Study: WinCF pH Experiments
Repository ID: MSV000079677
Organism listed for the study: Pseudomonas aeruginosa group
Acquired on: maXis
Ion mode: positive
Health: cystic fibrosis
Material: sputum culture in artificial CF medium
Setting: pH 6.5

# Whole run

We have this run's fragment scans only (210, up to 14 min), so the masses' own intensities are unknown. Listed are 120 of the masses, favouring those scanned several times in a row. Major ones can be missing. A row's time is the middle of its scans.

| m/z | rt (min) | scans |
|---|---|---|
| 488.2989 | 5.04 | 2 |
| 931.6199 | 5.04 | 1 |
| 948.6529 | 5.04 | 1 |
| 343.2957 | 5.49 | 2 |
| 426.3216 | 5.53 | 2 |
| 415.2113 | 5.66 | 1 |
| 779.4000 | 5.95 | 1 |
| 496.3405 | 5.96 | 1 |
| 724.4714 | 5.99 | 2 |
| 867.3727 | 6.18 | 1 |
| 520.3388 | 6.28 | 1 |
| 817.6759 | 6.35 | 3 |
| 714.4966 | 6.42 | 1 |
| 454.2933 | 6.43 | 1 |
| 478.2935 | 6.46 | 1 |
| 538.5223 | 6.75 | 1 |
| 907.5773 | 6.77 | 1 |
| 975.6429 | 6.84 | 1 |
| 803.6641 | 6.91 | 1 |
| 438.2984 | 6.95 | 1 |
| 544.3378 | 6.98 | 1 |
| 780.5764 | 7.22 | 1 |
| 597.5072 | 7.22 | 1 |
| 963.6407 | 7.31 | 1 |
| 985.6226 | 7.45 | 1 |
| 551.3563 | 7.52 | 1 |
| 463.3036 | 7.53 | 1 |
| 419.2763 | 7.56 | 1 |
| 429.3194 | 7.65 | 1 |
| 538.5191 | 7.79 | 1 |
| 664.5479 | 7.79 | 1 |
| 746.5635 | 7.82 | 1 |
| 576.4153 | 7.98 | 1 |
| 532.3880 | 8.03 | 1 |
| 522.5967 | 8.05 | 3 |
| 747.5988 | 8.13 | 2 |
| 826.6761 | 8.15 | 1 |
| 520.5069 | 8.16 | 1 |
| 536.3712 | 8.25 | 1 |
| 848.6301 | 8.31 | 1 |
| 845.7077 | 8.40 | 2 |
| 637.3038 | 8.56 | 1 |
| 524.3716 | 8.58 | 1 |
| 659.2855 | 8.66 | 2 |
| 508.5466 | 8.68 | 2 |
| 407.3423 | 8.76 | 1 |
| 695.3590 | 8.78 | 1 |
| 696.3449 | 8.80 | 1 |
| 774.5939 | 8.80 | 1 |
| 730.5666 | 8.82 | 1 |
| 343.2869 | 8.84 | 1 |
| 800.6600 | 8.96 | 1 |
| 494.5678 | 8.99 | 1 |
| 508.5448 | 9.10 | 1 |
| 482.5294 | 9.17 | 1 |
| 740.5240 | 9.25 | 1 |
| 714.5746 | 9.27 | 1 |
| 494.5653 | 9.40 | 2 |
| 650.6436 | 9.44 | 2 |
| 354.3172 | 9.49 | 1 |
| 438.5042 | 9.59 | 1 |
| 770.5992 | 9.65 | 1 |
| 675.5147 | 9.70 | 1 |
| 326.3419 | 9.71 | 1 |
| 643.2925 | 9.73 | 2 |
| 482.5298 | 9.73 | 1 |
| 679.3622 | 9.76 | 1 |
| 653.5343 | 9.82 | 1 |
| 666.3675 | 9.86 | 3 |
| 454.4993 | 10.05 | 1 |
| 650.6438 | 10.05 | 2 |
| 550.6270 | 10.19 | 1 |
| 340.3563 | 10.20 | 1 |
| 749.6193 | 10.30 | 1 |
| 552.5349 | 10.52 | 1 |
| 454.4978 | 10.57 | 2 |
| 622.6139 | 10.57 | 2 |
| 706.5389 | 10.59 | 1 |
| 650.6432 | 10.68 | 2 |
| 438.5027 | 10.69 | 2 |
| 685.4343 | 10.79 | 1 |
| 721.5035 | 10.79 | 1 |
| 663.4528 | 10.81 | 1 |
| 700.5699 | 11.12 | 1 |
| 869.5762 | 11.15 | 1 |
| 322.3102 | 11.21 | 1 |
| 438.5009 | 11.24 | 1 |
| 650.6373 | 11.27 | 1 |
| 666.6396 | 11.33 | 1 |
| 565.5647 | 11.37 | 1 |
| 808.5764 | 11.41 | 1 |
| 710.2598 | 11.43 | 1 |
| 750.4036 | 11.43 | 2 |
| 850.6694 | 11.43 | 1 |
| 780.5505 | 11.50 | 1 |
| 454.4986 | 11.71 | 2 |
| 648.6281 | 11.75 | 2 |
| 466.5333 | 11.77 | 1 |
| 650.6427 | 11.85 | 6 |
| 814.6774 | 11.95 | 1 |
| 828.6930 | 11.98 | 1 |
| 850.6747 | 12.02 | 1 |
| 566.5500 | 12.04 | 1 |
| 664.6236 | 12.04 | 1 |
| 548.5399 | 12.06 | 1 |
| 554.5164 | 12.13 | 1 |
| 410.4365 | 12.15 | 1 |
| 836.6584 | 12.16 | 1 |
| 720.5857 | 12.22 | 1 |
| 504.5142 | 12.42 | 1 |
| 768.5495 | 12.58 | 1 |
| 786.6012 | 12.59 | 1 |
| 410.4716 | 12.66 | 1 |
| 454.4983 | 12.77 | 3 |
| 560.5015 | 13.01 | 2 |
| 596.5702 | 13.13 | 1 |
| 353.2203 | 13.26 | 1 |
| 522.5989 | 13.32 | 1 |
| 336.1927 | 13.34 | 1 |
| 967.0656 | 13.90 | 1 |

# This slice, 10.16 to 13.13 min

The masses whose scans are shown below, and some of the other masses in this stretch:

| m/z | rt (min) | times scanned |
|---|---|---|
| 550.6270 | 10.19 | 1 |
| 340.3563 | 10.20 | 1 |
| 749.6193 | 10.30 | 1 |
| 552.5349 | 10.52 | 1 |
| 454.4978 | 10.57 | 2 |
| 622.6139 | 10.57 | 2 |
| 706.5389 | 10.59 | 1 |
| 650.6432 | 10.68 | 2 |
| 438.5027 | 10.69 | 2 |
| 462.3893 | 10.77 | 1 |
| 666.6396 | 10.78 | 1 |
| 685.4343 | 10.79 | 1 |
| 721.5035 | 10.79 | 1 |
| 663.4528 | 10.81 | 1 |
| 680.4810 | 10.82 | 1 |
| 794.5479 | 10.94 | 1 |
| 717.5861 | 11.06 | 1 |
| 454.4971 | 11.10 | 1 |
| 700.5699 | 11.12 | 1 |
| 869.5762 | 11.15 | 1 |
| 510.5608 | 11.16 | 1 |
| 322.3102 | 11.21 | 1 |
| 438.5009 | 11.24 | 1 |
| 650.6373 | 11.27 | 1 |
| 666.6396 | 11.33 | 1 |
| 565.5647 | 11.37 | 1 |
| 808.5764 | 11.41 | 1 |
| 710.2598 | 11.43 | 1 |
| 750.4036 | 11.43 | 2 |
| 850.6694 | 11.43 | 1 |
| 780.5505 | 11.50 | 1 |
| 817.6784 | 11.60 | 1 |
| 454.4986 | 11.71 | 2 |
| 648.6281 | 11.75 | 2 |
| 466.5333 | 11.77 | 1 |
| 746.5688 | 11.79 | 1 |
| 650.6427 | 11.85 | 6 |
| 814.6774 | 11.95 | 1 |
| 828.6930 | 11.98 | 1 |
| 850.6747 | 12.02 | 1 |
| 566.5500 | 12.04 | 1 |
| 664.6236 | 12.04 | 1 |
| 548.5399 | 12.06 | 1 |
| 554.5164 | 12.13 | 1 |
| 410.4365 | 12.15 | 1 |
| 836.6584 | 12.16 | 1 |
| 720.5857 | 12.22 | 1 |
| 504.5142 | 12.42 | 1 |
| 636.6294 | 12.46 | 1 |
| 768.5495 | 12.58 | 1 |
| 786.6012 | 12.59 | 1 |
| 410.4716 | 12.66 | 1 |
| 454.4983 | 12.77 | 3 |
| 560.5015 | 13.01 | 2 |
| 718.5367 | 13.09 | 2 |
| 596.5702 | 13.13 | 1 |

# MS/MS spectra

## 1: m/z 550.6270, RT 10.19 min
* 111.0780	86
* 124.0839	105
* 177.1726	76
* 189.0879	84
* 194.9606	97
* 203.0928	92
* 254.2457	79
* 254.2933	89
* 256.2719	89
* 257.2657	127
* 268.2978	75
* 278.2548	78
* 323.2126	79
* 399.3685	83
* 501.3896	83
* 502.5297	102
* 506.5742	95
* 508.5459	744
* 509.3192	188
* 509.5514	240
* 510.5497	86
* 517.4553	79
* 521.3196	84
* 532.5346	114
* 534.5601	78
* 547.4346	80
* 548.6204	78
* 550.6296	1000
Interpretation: Ion formula probably C38H80N+. This scan alone may not settle the call. Some main peaks are unassigned, so the spectrum may be mixed.

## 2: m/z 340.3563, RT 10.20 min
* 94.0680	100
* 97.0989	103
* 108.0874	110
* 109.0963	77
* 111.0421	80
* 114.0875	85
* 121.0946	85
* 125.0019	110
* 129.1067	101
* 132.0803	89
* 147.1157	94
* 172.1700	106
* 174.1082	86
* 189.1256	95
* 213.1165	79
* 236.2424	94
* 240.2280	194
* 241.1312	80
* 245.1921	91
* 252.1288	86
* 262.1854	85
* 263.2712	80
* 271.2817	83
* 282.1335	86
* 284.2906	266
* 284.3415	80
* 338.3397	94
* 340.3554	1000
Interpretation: Low-mass fragments fit 172.1700 C10H22NO+, 132.0803 C9H10N+. Formula: undetermined. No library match.

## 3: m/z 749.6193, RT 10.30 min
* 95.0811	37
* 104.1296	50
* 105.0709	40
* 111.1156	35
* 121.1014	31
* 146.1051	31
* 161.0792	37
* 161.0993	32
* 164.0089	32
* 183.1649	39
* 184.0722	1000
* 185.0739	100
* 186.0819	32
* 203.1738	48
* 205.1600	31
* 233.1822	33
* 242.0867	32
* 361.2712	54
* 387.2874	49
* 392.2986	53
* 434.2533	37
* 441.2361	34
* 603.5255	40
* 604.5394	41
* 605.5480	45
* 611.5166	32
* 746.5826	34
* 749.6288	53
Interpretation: Tentatively the lipid PC O-33:1 (C41H82NO7P, [M+NH4]+).
Annotated peaks:
  203.1738 = C10H23N2O2+
  604.5394 = C35H75NO4P+

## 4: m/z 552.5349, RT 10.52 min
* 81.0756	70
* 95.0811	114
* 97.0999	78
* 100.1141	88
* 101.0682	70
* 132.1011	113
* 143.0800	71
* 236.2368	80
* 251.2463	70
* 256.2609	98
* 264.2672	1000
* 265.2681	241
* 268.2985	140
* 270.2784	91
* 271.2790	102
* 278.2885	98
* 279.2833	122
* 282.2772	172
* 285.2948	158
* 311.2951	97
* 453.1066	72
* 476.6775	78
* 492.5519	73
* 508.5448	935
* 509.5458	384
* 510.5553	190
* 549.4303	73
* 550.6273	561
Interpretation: Lipid: Cer 18:1;O2/17:0 (C35H69NO3, [M+H]+). Double-bond positions are not determined.
Annotated peaks:
  132.1011 = C6H14NO2+
  236.2368 = C16H30N+
  264.2672 = C18H34N+
  268.2985 = C18H38N+
  270.2784 = C17H36NO+
  282.2772 = C18H36NO+
  311.2951 = C20H39O2+
  508.5448 = C34H70NO+

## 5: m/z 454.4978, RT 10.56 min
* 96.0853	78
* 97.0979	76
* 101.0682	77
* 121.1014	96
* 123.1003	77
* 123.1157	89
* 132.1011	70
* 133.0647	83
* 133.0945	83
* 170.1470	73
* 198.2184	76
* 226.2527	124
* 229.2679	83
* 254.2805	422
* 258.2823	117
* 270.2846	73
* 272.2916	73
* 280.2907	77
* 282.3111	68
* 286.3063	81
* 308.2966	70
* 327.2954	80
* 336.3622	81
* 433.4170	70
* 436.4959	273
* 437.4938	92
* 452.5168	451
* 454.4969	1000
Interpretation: Ion formula probably C30H64NO+. This scan alone may not settle the call.

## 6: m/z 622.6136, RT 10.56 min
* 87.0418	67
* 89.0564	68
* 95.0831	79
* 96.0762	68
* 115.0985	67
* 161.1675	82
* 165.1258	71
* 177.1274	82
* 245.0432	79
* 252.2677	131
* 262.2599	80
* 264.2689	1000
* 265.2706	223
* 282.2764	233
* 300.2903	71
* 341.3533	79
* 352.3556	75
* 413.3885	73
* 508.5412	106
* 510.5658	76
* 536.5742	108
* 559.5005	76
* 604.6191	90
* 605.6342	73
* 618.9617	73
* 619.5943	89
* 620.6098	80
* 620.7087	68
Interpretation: The fragments point to ceramide: Cer 18:1;O2/22:0, C40H79NO3, [M+H]+.
Annotated peaks:
  177.1274 = C12H17O+
  252.2677 = C17H34N+
  264.2689 = C18H34N+
  300.2903 = C18H38NO2+
  352.3556 = C23H46NO+
  508.5412 = C34H70NO+
  536.5742 = C36H74NO+

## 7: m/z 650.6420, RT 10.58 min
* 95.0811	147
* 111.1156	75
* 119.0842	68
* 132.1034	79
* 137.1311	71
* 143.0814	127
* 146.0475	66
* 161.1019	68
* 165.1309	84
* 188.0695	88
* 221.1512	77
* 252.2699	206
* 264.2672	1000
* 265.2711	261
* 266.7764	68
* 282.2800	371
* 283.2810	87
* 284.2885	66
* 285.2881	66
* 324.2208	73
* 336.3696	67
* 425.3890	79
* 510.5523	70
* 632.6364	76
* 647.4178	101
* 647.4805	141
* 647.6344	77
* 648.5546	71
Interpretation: ceramide; Cer 18:1;O2/24:0; C42H83NO3; [M+H]+.
Annotated peaks:
  111.1156 = C8H15+
  252.2699 = C17H34N+
  264.2672 = C18H34N+
  282.2800 = C18H36NO+
  632.6364 = C42H82NO2+

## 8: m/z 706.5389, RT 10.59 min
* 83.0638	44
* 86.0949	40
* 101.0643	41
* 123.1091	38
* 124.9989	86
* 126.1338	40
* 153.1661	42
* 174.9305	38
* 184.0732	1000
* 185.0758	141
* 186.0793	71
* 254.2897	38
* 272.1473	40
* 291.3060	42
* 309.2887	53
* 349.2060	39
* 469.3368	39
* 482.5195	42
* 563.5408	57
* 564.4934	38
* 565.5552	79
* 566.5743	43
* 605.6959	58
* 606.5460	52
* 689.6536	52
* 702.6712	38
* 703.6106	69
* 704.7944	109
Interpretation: Fragments are those of a phosphatidylcholine. Mass fits PC 30:0, C38H76NO8P, as [M+H]+.
Annotated peaks:
  124.9989 = C2H6O4P+
  272.1473 = C13H22NO5+
  291.3060 = C21H39+
  563.5408 = C37H71O3+
  565.5552 = C37H73O3+
  606.5460 = C38H72NO4+

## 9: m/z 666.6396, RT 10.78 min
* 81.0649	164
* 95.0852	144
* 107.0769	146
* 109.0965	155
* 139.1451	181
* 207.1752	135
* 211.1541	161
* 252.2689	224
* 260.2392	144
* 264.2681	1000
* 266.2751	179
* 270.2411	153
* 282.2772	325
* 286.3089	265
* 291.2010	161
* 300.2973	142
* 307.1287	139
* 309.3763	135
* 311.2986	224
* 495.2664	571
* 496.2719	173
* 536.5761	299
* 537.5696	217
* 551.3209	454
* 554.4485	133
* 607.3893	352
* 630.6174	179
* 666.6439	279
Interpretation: Tentatively the lipid Cer 42:1;O3 (C42H83NO4, [M+H]+).

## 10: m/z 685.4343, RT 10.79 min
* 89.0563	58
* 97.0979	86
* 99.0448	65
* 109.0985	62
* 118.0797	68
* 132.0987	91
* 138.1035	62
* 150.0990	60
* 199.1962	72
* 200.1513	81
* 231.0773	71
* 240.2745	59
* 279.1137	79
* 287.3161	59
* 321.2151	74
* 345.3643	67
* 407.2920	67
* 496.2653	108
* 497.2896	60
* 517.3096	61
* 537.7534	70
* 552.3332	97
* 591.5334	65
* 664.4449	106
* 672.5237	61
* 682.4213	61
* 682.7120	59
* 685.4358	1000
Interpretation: Ion formula probably C42H63NaO4P+. This ion alone may not settle the call.

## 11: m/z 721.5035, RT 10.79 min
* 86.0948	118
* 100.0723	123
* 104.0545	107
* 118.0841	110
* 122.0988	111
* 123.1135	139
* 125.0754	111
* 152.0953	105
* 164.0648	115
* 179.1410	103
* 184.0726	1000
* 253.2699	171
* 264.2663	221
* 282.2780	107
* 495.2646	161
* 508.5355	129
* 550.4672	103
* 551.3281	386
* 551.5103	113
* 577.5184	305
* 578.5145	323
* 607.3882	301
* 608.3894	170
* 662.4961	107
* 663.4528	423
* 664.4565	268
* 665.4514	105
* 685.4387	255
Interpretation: Ion formula probably C44H70N2O4P+. This ion alone may not settle the call.
Annotated peaks:
  282.2780 = C18H36NO+
  495.2646 = C30H40O4P+
  551.3281 = C34H48O4P+
  577.5184 = C40H67NO+•
  607.3882 = C38H56O4P+
  608.3894 = C37H55NO4P+
  663.4528 = C42H64O4P+
  664.4565 = C42H65O4P+•

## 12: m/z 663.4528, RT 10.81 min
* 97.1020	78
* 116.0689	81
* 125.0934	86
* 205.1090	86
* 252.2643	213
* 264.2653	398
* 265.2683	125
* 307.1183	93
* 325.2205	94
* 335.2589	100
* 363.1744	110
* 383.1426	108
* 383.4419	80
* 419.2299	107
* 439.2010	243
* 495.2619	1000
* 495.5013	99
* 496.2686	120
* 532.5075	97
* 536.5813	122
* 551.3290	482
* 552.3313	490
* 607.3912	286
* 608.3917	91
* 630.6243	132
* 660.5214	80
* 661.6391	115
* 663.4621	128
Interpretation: Composition C42H64O4P+; not identified further. This scan alone may not settle the call.

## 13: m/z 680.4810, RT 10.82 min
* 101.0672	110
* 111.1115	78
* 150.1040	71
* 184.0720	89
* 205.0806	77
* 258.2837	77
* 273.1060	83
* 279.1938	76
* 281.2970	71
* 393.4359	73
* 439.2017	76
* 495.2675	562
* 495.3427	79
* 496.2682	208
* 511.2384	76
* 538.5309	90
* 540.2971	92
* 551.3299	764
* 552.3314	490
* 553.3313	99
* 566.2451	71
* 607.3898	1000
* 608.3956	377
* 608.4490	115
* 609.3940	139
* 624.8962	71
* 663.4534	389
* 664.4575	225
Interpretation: Likely Tris(2,4-di-tert-butylphenyl)phosphate, CC(C)(C)c1ccc(OP(=O)(Oc2ccc(C(C)(C)C)cc2C(C)(C)C)Oc2ccc(C(C)(C)C)cc2C(C)(C)C)c(C(C)(C)C)c1 (C42H63O4P, [M+NH4]+). Likely class: Organic phosphoric acids and derivatives.
Annotated peaks:
  439.2017 = C26H32O4P+
  495.2675 = C30H40O4P+
  551.3299 = C34H48O4P+
  607.3898 = C38H56O4P+
  609.3940 = C37H56NO4P+•
  663.4534 = C42H64O4P+
  664.4575 = C42H65O4P+•
Candidates for C42H63O4P [M+NH4]+, with the chance of each:
  Tris(2,4-di-tert-butylphenyl)phosphate, CC(C)(C)c1ccc(OP(=O)(Oc2ccc(C(C)(C)C)cc2C(C)(C)C)Oc2ccc(C(C)(C)C)cc2C(C)(C)C)c(C(C)(C)C)c1, p=0.76
  none of these, p=0.24

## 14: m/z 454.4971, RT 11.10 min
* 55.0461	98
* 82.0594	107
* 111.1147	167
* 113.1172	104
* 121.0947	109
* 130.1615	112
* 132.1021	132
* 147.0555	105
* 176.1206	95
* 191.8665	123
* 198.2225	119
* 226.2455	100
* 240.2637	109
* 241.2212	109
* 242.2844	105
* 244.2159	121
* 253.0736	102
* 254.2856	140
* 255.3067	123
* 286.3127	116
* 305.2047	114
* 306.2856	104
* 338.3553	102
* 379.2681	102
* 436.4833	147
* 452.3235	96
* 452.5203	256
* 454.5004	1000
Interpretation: Ion formula probably C30H64NO+. This scan alone may not settle the call.

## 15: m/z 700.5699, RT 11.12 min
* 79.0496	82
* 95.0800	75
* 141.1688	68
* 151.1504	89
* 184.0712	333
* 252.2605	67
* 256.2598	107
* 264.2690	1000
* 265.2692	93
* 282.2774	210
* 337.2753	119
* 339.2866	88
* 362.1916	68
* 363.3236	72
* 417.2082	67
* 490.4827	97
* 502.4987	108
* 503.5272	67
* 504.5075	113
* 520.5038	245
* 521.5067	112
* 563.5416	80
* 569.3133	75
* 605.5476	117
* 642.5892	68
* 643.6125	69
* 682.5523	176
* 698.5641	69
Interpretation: Lipid: HexCer 18:1;O2/16:0 (C40H77NO8, [M+H]+).
Annotated peaks:
  264.2690 = C18H34N+
  282.2774 = C18H36NO+
  363.3236 = C24H43O2+
  502.4987 = C34H64NO+
  563.5416 = C37H71O3+
  605.5476 = C39H73O4+

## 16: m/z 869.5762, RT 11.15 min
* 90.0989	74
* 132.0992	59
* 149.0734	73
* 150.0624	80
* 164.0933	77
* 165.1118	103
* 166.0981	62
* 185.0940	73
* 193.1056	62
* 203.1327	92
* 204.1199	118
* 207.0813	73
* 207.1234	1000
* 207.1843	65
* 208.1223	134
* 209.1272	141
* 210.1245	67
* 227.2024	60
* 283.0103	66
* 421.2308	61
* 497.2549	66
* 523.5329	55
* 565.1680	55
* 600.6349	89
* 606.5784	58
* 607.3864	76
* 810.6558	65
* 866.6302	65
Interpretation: Tentatively Tilmicosin, CCC1OC(=O)CC(O)C(C)C(OC2OC(C)C(O)C(N(C)C)C2O)C(CCN2CC(C)CC(C)C2)CC(C)C(=O)C=CC(C)=CC1COC1OC(C)C(O)C(OC)C1OC or a related isomer (C46H80N2O13, [M+H]+).
Annotated peaks:
  165.1118 = C7H17O4+
  193.1056 = C8H17O5+
  207.0813 = C15H11O+
  207.1234 = C9H19O5+
  207.1843 = C13H23N2+
  209.1272 = C11H17N2O2+
  421.2308 = C22H33N2O6+
  606.5784 = C39H76NO3+
  607.3864 = C34H55O9+

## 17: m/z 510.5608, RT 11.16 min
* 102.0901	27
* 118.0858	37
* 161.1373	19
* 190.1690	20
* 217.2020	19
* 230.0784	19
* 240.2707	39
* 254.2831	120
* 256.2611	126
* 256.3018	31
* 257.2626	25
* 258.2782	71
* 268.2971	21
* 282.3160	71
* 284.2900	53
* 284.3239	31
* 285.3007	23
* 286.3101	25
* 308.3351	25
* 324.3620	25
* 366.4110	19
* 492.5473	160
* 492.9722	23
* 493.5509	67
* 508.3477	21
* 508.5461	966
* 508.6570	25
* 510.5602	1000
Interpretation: Composition C34H72NO+; not identified further.

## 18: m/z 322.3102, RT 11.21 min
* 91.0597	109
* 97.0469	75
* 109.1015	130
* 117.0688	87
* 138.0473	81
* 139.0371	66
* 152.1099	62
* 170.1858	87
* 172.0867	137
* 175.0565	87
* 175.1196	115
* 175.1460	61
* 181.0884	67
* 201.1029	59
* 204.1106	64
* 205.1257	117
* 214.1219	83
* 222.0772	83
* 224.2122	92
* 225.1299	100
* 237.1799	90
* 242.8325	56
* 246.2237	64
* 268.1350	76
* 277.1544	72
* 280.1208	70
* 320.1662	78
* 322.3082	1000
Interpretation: Ion formula probably C21H40NO+.

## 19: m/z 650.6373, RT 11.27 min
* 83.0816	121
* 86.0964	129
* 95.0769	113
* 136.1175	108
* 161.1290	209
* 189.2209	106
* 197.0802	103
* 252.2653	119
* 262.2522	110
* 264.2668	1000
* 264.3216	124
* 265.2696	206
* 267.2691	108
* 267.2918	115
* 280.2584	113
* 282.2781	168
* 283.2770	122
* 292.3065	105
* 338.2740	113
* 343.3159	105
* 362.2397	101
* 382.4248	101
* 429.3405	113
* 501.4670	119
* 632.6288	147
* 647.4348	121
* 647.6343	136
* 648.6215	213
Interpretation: Precursor loses H2O to 632.6288. Low-mass fragments fit 86.0964 C5H12N+. Formula: undetermined. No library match.

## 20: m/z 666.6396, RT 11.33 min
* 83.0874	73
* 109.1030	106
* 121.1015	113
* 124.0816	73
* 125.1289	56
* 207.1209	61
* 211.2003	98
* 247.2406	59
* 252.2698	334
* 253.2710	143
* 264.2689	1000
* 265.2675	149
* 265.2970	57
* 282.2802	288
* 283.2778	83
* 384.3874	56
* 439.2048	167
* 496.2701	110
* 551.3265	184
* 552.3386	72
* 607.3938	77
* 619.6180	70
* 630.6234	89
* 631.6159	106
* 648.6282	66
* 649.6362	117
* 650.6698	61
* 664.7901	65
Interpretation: Probably Cer 42:1;O3, C42H83NO4, as [M+H]+.
Annotated peaks:
  121.1015 = C9H13+
  247.2406 = C18H31+
  252.2698 = C17H34N+
  264.2689 = C18H34N+
  282.2802 = C18H36NO+
  648.6282 = C42H82NO3+

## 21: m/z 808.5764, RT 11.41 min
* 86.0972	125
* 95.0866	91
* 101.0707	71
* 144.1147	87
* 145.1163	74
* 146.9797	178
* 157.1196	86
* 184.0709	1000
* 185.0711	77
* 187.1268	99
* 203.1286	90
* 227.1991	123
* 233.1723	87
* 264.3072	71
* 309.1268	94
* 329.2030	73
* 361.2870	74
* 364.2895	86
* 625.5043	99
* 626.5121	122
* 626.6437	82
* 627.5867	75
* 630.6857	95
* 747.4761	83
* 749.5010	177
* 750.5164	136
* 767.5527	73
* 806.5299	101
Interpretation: Precursor loses C3H9N to 749.5010. Low-mass fragments fit 101.0707 C4H9N2O+, 86.0972 C5H12N+. Formula: undetermined. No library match.

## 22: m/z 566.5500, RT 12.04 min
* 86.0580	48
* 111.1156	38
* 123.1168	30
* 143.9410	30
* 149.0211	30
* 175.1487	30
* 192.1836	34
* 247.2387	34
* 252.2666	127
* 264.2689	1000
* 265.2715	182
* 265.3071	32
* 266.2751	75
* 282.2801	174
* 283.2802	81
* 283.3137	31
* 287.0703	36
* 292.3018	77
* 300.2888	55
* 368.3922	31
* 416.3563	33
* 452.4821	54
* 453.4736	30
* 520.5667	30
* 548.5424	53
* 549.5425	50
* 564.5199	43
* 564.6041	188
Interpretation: Cer 18:1;O2/18:0, C36H71NO3, [M+H]+; ceramide by its class-specific fragments. Double-bond positions are not determined.
Annotated peaks:
  264.2689 = C18H34N+
  282.2801 = C18H36NO+
  300.2888 = C18H38NO2+
  452.4821 = C30H62NO+
  548.5424 = C36H70NO2+

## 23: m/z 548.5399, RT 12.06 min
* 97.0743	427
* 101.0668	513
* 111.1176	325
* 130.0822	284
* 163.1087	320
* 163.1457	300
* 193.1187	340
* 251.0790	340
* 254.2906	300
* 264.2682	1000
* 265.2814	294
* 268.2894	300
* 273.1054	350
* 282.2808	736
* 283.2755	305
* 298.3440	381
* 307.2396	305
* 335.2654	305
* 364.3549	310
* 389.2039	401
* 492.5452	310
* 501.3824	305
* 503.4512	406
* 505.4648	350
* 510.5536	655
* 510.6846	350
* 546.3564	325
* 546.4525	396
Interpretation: Cer 18:1;O2/18:0, C36H71NO3, [M+H-H2O]+; ceramide by its class-specific fragments. Double-bond positions are not determined.
Annotated peaks:
  111.1176 = C8H15+
  264.2682 = C18H34N+
  364.3549 = C24H46NO+

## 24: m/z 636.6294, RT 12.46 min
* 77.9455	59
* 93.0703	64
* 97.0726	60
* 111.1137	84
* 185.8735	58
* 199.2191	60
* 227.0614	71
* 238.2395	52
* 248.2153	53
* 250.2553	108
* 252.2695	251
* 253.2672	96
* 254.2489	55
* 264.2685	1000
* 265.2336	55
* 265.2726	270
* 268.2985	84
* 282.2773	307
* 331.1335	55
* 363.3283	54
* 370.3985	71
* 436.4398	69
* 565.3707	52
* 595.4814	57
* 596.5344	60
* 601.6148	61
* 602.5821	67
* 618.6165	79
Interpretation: Cer 18:1;O2/23:0, C41H81NO3, [M+H]+; ceramide by its class-specific fragments. Double-bond positions are not determined.
Annotated peaks:
  93.0703 = C7H9+
  252.2695 = C17H34N+
  254.2489 = C16H32NO+
  264.2685 = C18H34N+
  268.2985 = C18H38N+
  282.2773 = C18H36NO+
  618.6165 = C41H80NO2+

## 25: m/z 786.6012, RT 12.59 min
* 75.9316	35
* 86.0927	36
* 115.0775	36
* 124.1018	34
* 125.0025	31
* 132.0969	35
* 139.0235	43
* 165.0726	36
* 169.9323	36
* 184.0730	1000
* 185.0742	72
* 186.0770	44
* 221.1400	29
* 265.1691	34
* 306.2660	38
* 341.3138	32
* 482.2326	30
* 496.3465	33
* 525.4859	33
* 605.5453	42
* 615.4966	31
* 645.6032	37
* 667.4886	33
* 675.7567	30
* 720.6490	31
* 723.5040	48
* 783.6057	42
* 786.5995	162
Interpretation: Level 3: PC 36:2 | C44H84NO8P | [M+H]+. Sum composition; the individual chains are not resolved.

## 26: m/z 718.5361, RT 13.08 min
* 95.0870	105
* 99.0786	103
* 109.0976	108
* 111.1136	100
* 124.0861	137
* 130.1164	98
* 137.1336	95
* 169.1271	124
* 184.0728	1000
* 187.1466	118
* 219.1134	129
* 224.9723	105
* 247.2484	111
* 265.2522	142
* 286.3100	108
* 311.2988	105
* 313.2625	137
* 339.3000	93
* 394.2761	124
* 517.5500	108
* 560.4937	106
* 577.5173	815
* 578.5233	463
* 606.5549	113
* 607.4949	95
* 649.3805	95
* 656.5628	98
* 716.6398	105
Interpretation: Composition C39H77NO8P+; not identified further. Likely class: Glycerophospholipids.
Annotated peaks:
  219.1134 = C10H20O3P+
  265.2522 = C18H33O+
  286.3100 = C18H40NO+
  394.2761 = C26H36NO2+
  577.5173 = C37H69O4+
  578.5233 = C33H73NO4P+

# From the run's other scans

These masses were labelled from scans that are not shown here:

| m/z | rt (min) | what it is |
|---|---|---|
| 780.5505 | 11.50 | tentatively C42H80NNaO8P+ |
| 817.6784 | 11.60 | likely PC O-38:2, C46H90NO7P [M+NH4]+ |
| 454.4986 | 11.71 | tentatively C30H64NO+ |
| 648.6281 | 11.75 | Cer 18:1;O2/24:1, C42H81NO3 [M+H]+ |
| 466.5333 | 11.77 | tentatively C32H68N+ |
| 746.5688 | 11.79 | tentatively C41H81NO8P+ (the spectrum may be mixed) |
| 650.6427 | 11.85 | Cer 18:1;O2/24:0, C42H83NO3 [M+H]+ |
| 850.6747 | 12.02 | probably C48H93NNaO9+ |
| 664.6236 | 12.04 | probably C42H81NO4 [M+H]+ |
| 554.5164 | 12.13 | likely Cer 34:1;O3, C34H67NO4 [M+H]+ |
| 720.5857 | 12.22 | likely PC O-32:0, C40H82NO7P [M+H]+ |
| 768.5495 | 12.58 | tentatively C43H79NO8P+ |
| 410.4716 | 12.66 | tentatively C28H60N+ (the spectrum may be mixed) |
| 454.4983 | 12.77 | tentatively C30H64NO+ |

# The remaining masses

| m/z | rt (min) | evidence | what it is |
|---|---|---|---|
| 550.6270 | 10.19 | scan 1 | tentatively C38H80N+ (the spectrum may be mixed) |
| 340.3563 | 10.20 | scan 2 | unknown |
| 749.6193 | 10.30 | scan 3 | tentatively PC O-33:1, C41H82NO7P [M+NH4]+ |
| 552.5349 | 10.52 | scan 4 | Cer 18:1;O2/17:0, C35H69NO3 [M+H]+ |
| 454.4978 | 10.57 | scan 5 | tentatively C30H64NO+ |
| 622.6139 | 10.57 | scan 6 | Cer 18:1;O2/22:0, C40H79NO3 [M+H]+ |
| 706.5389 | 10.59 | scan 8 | PC 30:0, C38H76NO8P [M+H]+ |
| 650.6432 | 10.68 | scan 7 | Cer 18:1;O2/24:0, C42H83NO3 [M+H]+ |
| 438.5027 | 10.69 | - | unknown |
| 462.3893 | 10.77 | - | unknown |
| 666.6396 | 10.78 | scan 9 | tentatively Cer 42:1;O3, C42H83NO4 [M+H]+ |
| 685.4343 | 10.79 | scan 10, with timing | probably [M+Na]+ of the molecule that gives 680.4810 (likely Tris(2,4-di-tert-butylphenyl)phosphate), usually a lab contaminant |
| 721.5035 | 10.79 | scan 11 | tentatively C44H70N2O4P+ |
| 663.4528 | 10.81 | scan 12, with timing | probably [M+H]+ of the molecule that gives 680.4810 (likely Tris(2,4-di-tert-butylphenyl)phosphate), usually a lab contaminant |
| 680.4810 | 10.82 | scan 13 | likely Tris(2,4-di-tert-butylphenyl)phosphate, C42H63O4P [M+NH4]+, usually a lab contaminant |
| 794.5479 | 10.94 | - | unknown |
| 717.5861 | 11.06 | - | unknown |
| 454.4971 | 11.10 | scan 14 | tentatively C30H64NO+ |
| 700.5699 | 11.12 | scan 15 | HexCer 18:1;O2/16:0, C40H77NO8 [M+H]+ |
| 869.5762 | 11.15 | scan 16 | tentatively Tilmicosin or an isomer, C46H80N2O13 [M+H]+ |
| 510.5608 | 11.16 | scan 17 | probably C34H72NO+ |
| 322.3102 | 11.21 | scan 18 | tentatively C21H40NO+ |
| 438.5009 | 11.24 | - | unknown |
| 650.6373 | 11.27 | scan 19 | unknown |
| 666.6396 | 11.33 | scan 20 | likely Cer 42:1;O3, C42H83NO4 [M+H]+ |
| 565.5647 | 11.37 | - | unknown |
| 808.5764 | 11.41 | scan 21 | unknown |
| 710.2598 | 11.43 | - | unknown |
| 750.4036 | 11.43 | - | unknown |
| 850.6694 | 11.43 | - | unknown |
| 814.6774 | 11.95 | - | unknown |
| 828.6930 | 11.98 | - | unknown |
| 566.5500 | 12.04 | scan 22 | Cer 18:1;O2/18:0, C36H71NO3 [M+H]+ |
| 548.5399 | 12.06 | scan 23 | Cer 18:1;O2/18:0, C36H71NO3 [M+H-H2O]+ |
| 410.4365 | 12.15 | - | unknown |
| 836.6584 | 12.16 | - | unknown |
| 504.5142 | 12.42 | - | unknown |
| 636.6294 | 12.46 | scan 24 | Cer 18:1;O2/23:0, C41H81NO3 [M+H]+ |
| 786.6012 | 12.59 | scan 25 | PC 36:2, C44H84NO8P [M+H]+ |
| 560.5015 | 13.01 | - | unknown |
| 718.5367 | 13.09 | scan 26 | C39H77NO8P+ |
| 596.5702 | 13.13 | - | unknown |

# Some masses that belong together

- At 10.82 min, 3 masses probably come from one molecule, likely Tris(2,4-di-tert-butylphenyl)phosphate (C42H63O4P), usually a lab contaminant: 680.4810 [M+NH4]+, 663.4528 [M+H]+ and 685.4343 [M+Na]+.